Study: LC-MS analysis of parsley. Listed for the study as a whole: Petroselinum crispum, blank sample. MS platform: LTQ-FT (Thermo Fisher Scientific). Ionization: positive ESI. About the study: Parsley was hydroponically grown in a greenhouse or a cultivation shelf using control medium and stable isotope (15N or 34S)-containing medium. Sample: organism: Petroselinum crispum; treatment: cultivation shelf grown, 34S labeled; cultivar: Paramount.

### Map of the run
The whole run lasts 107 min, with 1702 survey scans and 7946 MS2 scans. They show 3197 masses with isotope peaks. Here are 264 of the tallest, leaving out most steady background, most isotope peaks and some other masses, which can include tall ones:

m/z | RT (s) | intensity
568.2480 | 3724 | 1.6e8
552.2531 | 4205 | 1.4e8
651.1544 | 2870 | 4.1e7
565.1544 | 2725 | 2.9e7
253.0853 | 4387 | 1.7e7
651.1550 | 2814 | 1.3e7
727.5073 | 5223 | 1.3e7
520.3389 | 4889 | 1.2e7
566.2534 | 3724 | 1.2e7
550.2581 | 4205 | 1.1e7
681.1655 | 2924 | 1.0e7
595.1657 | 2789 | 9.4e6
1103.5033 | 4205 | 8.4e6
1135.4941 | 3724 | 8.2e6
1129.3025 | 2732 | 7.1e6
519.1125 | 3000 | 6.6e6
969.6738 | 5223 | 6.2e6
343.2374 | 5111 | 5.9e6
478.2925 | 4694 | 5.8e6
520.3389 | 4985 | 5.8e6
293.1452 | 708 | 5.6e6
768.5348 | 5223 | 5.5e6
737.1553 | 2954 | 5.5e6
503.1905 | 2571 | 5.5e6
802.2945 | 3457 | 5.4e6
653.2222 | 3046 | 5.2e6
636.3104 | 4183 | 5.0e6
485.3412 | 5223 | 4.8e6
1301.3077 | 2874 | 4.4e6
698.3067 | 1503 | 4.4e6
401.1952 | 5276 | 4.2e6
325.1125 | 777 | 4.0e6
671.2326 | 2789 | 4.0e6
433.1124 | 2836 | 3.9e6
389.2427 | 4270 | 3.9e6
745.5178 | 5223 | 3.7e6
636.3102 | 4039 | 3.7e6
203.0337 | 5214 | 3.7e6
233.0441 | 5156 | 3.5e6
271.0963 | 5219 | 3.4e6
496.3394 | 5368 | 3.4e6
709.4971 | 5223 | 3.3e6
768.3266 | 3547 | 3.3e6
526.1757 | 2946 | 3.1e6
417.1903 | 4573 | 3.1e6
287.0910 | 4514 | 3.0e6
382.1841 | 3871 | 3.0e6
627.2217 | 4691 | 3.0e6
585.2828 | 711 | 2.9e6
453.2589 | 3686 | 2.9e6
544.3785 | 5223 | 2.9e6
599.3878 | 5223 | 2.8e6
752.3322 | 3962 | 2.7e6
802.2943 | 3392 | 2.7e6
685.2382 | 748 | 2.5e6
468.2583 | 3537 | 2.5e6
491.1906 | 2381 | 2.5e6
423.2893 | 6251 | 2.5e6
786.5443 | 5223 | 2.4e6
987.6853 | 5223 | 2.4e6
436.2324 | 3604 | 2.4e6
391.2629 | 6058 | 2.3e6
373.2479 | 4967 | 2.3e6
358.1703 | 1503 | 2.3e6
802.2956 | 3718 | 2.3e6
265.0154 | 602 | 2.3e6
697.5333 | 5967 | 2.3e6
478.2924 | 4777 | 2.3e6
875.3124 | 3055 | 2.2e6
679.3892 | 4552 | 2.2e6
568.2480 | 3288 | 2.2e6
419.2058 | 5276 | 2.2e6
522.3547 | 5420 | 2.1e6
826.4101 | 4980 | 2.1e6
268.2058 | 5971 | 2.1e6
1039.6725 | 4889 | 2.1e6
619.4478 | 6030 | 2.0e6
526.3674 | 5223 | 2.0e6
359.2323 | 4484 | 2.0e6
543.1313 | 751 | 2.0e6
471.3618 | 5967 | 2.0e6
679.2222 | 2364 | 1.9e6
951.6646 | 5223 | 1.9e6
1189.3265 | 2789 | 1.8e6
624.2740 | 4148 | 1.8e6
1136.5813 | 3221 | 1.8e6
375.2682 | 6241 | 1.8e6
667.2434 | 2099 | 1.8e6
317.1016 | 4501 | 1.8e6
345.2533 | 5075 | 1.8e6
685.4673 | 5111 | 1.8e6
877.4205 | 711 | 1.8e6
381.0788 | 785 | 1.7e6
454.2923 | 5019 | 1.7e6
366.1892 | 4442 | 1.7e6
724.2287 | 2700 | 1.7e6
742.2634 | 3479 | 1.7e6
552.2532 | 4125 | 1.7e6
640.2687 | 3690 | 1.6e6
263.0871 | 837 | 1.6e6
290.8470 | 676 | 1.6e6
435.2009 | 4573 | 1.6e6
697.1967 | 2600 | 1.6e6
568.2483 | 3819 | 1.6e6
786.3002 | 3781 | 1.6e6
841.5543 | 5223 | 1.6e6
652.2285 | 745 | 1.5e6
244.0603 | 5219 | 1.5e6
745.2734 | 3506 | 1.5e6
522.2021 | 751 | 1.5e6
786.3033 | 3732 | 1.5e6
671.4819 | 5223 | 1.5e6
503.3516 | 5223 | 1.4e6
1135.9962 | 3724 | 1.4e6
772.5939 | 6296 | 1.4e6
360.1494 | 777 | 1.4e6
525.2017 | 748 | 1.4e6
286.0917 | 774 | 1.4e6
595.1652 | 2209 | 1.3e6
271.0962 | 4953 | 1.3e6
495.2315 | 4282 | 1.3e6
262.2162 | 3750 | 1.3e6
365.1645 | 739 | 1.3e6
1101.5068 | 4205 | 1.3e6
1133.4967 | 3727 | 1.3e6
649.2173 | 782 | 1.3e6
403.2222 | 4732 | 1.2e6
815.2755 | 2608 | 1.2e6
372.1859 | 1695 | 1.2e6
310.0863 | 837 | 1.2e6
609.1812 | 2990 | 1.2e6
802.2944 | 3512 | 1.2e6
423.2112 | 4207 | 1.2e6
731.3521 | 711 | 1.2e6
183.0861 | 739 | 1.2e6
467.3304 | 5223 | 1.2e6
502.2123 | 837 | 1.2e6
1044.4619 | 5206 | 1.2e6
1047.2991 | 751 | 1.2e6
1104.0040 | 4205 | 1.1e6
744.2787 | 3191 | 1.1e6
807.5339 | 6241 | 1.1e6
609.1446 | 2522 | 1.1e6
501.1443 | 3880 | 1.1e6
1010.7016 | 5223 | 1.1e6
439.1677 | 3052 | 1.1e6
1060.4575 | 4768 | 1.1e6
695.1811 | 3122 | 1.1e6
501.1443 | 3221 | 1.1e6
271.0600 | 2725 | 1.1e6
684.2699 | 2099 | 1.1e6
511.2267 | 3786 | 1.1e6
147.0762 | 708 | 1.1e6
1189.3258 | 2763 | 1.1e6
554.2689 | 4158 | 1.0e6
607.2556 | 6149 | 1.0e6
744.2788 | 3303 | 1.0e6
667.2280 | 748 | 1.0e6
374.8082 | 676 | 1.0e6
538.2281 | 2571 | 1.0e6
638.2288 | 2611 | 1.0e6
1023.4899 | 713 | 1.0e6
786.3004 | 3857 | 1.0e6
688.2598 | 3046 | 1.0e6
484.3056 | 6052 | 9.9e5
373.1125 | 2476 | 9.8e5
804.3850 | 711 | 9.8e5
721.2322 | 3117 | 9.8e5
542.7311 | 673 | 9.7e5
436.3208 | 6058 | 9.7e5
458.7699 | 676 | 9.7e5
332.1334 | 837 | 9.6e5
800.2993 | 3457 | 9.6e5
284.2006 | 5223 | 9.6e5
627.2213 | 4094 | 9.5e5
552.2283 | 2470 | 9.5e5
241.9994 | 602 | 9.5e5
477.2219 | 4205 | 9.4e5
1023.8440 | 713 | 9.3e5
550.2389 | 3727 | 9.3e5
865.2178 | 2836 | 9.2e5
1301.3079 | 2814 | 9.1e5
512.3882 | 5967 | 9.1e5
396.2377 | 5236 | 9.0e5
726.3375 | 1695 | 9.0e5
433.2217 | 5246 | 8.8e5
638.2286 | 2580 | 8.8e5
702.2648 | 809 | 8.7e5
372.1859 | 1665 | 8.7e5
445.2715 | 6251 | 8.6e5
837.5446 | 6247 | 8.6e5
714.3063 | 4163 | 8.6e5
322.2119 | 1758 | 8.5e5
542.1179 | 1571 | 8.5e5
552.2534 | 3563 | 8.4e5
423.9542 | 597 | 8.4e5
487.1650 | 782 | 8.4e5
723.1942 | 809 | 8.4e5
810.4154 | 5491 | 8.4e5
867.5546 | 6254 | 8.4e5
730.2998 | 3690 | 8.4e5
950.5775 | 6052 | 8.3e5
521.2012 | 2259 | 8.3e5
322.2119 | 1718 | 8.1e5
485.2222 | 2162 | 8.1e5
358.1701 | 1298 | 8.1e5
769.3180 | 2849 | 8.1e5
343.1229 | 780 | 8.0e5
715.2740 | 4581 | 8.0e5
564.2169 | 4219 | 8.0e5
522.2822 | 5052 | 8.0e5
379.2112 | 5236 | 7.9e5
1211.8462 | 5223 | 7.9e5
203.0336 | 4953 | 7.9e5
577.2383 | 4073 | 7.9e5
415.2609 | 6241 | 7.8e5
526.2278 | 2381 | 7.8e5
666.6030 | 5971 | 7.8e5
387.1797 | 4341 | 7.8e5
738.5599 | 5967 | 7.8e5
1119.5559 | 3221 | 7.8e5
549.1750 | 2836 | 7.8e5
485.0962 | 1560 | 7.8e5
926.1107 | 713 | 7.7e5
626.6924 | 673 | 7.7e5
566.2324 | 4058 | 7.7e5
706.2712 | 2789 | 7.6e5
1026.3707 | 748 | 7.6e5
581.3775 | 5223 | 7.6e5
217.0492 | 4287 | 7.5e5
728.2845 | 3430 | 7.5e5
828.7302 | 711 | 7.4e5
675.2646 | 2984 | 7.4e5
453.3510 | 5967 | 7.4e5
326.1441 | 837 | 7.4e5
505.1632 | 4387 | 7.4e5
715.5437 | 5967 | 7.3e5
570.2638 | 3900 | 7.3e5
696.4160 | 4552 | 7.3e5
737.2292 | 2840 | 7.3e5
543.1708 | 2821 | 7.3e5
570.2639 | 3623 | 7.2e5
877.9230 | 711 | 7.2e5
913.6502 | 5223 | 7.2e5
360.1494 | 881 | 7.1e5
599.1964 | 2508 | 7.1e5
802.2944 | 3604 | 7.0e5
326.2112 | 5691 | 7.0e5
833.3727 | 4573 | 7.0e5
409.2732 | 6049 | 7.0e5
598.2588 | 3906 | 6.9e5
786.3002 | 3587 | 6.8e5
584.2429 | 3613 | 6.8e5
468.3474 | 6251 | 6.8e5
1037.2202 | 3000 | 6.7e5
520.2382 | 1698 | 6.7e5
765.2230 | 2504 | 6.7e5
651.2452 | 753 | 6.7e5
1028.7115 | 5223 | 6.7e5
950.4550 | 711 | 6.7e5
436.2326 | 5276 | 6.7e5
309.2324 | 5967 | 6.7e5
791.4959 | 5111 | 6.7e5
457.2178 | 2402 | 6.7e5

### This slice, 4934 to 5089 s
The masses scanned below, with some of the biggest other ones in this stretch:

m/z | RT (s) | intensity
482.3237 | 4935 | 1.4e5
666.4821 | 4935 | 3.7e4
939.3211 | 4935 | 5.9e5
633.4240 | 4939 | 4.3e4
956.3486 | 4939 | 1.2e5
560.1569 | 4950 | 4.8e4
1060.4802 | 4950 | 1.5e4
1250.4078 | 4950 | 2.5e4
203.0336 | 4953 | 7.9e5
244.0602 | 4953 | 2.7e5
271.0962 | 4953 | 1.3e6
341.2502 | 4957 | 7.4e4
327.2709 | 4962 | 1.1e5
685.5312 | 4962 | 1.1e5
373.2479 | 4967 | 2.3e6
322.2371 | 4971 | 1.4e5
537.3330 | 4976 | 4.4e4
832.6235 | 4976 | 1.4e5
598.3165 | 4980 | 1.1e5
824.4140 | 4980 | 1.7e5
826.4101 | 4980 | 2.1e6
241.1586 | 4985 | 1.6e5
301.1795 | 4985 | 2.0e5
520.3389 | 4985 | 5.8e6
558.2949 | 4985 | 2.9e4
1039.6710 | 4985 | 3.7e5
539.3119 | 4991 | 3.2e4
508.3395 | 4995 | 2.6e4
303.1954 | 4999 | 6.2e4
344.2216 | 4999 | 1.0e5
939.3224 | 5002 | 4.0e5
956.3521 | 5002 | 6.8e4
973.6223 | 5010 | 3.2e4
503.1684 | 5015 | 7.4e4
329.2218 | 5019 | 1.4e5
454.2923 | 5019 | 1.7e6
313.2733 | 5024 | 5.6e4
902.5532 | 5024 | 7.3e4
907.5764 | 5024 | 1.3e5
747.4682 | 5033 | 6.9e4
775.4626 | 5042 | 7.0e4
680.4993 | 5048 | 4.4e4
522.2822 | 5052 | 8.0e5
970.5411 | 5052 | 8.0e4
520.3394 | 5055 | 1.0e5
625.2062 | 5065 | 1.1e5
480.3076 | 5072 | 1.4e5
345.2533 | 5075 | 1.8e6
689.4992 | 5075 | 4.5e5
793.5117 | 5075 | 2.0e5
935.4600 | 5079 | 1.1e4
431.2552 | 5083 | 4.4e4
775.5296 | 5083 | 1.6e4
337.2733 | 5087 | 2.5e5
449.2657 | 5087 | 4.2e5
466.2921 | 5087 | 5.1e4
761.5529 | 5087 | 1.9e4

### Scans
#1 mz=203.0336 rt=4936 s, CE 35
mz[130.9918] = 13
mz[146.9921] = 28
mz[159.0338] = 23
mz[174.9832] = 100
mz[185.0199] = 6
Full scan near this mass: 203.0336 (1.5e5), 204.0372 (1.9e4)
Reads as inorganic or metal-containing ion. A better scan would help confirm this.

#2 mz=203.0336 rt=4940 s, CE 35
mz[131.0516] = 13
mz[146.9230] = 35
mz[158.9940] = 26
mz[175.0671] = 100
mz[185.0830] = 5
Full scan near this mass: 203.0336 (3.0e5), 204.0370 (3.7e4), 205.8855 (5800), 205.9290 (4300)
Ion formula probably C11H7O4+. A better scan would help confirm this. Some main peaks are unassigned, so the spectrum may be mixed.

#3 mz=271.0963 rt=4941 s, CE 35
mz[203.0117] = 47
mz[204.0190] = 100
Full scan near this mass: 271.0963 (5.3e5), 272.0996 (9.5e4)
Ion formula probably C16H15O4+. A better scan would help confirm this.

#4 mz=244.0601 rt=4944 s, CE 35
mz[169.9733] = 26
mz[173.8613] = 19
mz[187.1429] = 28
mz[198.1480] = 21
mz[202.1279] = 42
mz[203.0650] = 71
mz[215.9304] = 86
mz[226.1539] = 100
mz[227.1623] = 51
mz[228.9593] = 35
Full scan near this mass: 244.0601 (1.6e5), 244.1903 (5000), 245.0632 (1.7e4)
Ion formula probably C13H10NO4+. This ion alone may not settle the call. Some main peaks are unassigned, so the spectrum may be mixed.

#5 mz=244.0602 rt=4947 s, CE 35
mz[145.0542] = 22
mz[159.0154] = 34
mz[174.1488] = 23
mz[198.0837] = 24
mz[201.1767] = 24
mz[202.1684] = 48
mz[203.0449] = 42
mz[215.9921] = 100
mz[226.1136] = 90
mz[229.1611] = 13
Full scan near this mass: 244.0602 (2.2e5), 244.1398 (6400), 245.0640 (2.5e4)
Ion formula probably C13H10NO4+. This ion alone may not settle the call. Some main peaks are unassigned, so the spectrum may be mixed.

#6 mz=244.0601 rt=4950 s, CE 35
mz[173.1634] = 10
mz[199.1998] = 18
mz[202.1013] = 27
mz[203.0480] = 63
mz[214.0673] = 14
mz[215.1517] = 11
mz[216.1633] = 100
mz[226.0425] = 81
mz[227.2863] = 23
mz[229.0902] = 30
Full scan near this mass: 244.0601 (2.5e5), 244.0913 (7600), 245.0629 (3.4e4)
Ion formula probably C13H10NO4+. This ion alone may not settle the call. Some main peaks are unassigned, so the spectrum may be mixed.

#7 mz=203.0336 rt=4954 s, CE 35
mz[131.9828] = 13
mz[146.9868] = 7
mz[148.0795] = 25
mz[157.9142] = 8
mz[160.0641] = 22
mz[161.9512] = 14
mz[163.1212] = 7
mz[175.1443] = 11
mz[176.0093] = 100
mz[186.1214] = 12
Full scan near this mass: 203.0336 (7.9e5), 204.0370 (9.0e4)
Reads as inorganic or metal-containing ion. A better scan would help confirm this.

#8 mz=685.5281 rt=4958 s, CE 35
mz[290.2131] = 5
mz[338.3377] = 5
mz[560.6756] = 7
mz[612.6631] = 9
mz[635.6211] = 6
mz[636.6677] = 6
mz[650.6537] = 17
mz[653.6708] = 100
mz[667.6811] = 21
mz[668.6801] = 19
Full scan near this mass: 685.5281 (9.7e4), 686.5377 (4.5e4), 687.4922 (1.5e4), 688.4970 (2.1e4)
Reads as inorganic or metal-containing ion.

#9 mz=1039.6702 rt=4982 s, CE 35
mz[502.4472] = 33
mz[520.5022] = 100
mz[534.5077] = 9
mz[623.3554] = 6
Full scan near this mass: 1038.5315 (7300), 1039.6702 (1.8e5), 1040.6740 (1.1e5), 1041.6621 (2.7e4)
Ion formula probably C52H101N2O14P2+. This ion alone may not settle the call. Some main peaks are unassigned, so the spectrum may be mixed.

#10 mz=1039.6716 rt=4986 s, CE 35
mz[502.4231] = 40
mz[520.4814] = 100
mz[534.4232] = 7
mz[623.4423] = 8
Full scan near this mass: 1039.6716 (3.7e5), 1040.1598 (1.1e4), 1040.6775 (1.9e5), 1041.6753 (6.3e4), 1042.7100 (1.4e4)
Ion formula probably C52H101N2O14P2+. This ion alone may not settle the call. Some main peaks are unassigned, so the spectrum may be mixed.

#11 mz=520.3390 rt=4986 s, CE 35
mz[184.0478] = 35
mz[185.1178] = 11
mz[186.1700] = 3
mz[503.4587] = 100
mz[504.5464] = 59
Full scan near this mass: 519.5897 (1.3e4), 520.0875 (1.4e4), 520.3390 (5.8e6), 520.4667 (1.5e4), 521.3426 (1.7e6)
Ion formula probably C26H51NO7P+. A better scan would help confirm this. Some main peaks are unassigned, so the spectrum may be mixed.

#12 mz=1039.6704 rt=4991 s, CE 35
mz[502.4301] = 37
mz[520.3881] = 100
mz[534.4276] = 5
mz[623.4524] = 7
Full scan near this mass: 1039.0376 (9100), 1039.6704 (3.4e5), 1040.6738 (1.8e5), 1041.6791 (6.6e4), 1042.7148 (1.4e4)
Ion formula probably C52H101N2O14P2+. This ion alone may not settle the call. Some main peaks are unassigned, so the spectrum may be mixed.

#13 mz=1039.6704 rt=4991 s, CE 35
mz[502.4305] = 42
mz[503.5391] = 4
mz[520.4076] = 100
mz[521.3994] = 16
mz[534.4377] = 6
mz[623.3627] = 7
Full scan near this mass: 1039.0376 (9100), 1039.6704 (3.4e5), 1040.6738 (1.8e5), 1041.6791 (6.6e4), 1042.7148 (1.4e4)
Ion formula probably C52H101N2O14P2+. This ion alone may not settle the call. Some main peaks are unassigned, so the spectrum may be mixed.

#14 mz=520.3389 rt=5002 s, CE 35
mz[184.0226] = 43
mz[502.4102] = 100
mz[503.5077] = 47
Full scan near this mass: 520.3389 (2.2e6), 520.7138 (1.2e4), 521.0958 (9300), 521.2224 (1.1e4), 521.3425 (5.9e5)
Ion formula probably C26H51NO7P+. A better scan would help confirm this. Some main peaks are unassigned, so the spectrum may be mixed.

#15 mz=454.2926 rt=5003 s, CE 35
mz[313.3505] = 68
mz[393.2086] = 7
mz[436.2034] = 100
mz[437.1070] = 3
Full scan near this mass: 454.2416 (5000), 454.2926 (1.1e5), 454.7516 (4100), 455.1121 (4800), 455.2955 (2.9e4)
Ion formula probably C21H45NO7P+. Some main peaks are unassigned, so the spectrum may be mixed.

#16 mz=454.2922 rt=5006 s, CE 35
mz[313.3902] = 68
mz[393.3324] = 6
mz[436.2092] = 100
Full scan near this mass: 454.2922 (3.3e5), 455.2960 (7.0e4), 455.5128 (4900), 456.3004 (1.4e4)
Ion formula probably C21H45NO7P+. Some main peaks are unassigned, so the spectrum may be mixed.

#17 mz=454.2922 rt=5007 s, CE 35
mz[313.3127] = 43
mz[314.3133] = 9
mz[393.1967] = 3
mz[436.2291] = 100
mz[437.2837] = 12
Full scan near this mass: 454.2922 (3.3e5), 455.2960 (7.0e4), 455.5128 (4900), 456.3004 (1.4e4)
Ion formula probably C21H45NO7P+. A better scan would help confirm this. Some main peaks are unassigned, so the spectrum may be mixed.

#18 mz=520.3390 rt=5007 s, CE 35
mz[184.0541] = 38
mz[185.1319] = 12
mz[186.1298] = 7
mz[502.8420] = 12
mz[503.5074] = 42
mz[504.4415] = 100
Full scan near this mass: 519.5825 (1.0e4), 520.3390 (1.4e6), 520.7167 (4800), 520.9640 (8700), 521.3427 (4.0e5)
Ion formula probably C26H51NO7P+. A better scan would help confirm this. Some main peaks are unassigned, so the spectrum may be mixed.

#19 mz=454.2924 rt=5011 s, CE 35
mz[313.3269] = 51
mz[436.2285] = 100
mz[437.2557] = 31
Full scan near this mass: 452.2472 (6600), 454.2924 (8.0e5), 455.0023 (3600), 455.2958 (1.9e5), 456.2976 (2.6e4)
Ion formula probably C21H45NO7P+. Some main peaks are unassigned, so the spectrum may be mixed.

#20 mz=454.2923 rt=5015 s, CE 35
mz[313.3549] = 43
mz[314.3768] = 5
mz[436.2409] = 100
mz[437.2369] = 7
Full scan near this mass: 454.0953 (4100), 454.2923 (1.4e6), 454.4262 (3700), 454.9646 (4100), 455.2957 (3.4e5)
Ion formula probably C21H45NO7P+. A better scan would help confirm this. Some main peaks are unassigned, so the spectrum may be mixed.

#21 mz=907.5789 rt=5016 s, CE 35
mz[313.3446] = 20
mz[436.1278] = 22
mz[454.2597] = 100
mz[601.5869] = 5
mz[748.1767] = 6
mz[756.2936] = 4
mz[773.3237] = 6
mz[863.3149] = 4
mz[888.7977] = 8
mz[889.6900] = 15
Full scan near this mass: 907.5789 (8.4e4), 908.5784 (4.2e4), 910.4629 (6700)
Tentatively the lipid LPE 16:0 (C21H44NO7P, [2M+H]+). This ion alone may not settle the call.
Peaks:
- 436.1278 = C17H28NO8P2+
- 454.2597 = C27H36NO5+
- 601.5869 = C36H77N2O4+

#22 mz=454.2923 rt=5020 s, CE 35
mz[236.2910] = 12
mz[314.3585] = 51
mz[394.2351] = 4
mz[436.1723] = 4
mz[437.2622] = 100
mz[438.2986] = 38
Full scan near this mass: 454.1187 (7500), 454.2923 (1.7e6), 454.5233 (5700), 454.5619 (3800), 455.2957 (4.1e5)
Ion formula probably C21H45NO7P+. A better scan would help confirm this.

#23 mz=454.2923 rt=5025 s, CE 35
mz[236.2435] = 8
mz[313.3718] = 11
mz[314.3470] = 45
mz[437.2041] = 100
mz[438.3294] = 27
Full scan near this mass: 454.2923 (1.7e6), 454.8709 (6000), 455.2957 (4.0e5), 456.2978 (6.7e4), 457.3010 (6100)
Ion formula probably C21H45NO7P+. Some main peaks are unassigned, so the spectrum may be mixed.

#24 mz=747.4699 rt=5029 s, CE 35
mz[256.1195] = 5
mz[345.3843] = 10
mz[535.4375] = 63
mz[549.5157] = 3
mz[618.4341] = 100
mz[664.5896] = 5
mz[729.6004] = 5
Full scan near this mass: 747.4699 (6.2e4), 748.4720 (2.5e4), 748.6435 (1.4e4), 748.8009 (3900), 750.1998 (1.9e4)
Formula candidates: C41H68N2O8P+, score 0.11.

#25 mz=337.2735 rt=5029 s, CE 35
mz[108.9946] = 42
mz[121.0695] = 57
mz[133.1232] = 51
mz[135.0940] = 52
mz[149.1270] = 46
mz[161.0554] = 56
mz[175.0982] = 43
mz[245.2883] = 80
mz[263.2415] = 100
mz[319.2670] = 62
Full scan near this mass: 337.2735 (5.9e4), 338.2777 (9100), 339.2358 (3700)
Ion formula probably C21H37O3+. Some main peaks are unassigned, so the spectrum may be mixed.

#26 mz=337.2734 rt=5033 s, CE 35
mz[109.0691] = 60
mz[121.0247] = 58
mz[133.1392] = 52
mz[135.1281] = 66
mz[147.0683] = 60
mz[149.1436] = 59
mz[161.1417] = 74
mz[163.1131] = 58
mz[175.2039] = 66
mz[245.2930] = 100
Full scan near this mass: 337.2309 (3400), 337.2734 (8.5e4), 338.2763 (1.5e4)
Ion formula probably C21H37O3+. A better scan would help confirm this. Some main peaks are unassigned, so the spectrum may be mixed.

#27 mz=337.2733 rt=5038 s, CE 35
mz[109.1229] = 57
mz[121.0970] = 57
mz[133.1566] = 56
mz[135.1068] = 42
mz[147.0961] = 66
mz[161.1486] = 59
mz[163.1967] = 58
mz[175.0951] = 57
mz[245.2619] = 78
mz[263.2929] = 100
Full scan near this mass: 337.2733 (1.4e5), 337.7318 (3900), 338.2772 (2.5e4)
Ion formula probably C21H37O3+. Some main peaks are unassigned, so the spectrum may be mixed.

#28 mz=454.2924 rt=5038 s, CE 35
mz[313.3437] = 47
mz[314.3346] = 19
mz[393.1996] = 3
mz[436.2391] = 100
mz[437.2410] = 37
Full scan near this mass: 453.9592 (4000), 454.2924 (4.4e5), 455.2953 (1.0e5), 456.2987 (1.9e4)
Ion formula probably C21H45NO7P+. A better scan would help confirm this. Some main peaks are unassigned, so the spectrum may be mixed.

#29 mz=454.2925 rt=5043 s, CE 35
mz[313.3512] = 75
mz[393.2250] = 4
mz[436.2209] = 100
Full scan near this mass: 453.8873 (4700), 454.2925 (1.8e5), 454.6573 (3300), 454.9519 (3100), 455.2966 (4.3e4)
Ion formula probably C21H45NO7P+. A better scan would help confirm this. Some main peaks are unassigned, so the spectrum may be mixed.

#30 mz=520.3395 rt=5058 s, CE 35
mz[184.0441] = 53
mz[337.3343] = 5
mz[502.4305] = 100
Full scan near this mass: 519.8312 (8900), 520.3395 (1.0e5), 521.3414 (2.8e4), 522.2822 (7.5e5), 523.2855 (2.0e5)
Ion formula probably C26H51NO7P+. Some main peaks are unassigned, so the spectrum may be mixed.

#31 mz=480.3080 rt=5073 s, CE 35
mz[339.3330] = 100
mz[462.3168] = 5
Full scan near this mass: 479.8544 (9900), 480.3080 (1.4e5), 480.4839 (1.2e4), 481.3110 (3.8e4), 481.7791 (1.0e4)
Ion formula probably C23H47NO7P+. A better scan would help confirm this.

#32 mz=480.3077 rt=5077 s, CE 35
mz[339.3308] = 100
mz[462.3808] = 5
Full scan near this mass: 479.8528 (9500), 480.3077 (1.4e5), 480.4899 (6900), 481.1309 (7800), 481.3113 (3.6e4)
Ion formula probably C23H47NO7P+. A better scan would help confirm this. Some main peaks are unassigned, so the spectrum may be mixed.

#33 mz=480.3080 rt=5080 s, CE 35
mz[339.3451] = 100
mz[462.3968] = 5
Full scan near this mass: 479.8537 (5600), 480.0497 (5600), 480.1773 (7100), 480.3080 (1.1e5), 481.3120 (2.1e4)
Ion formula probably C23H47NO7P+. A better scan would help confirm this.

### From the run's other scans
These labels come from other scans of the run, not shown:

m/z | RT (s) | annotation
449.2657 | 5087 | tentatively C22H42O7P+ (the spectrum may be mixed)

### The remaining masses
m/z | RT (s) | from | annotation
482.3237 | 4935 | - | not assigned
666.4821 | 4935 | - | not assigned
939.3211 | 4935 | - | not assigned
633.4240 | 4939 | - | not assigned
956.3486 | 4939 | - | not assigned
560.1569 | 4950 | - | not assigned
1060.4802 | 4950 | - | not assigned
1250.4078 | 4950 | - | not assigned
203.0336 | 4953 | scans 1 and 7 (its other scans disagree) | probably an inorganic or metal-containing ion
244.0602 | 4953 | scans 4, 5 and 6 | tentatively C13H10NO4+ (the spectrum may be mixed)
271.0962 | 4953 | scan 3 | tentatively C16H15O4+
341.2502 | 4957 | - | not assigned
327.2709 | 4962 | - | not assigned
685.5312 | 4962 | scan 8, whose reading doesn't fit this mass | not assigned
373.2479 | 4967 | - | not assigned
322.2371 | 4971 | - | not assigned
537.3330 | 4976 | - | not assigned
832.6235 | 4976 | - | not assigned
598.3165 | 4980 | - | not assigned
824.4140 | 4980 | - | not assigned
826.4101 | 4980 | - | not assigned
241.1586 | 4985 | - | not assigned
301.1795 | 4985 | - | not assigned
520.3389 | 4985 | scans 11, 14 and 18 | tentatively C26H51NO7P+ (the spectrum may be mixed)
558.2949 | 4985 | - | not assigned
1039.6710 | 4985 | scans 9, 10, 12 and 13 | tentatively C52H101N2O14P2+ (the spectrum may be mixed)
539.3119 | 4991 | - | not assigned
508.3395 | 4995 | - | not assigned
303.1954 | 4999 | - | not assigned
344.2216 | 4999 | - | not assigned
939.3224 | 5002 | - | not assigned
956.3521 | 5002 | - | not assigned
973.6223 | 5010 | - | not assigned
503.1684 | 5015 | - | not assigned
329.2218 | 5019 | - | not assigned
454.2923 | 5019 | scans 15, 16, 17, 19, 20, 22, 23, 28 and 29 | tentatively C21H45NO7P+ (the spectrum may be mixed)
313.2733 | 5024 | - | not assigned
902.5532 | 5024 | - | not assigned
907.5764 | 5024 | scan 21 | tentatively LPE 16:0, C21H44NO7P [2M+H]+
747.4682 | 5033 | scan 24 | not assigned
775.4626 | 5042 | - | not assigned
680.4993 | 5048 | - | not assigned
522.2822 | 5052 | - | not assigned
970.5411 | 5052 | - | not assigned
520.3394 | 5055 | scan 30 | tentatively C26H51NO7P+ (the spectrum may be mixed)
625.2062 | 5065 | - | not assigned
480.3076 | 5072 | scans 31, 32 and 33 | tentatively C23H47NO7P+
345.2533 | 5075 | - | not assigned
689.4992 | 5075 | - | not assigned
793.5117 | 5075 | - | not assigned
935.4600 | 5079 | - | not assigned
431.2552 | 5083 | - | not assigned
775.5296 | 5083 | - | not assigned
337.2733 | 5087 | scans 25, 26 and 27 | tentatively C21H37O3+ (the spectrum may be mixed)
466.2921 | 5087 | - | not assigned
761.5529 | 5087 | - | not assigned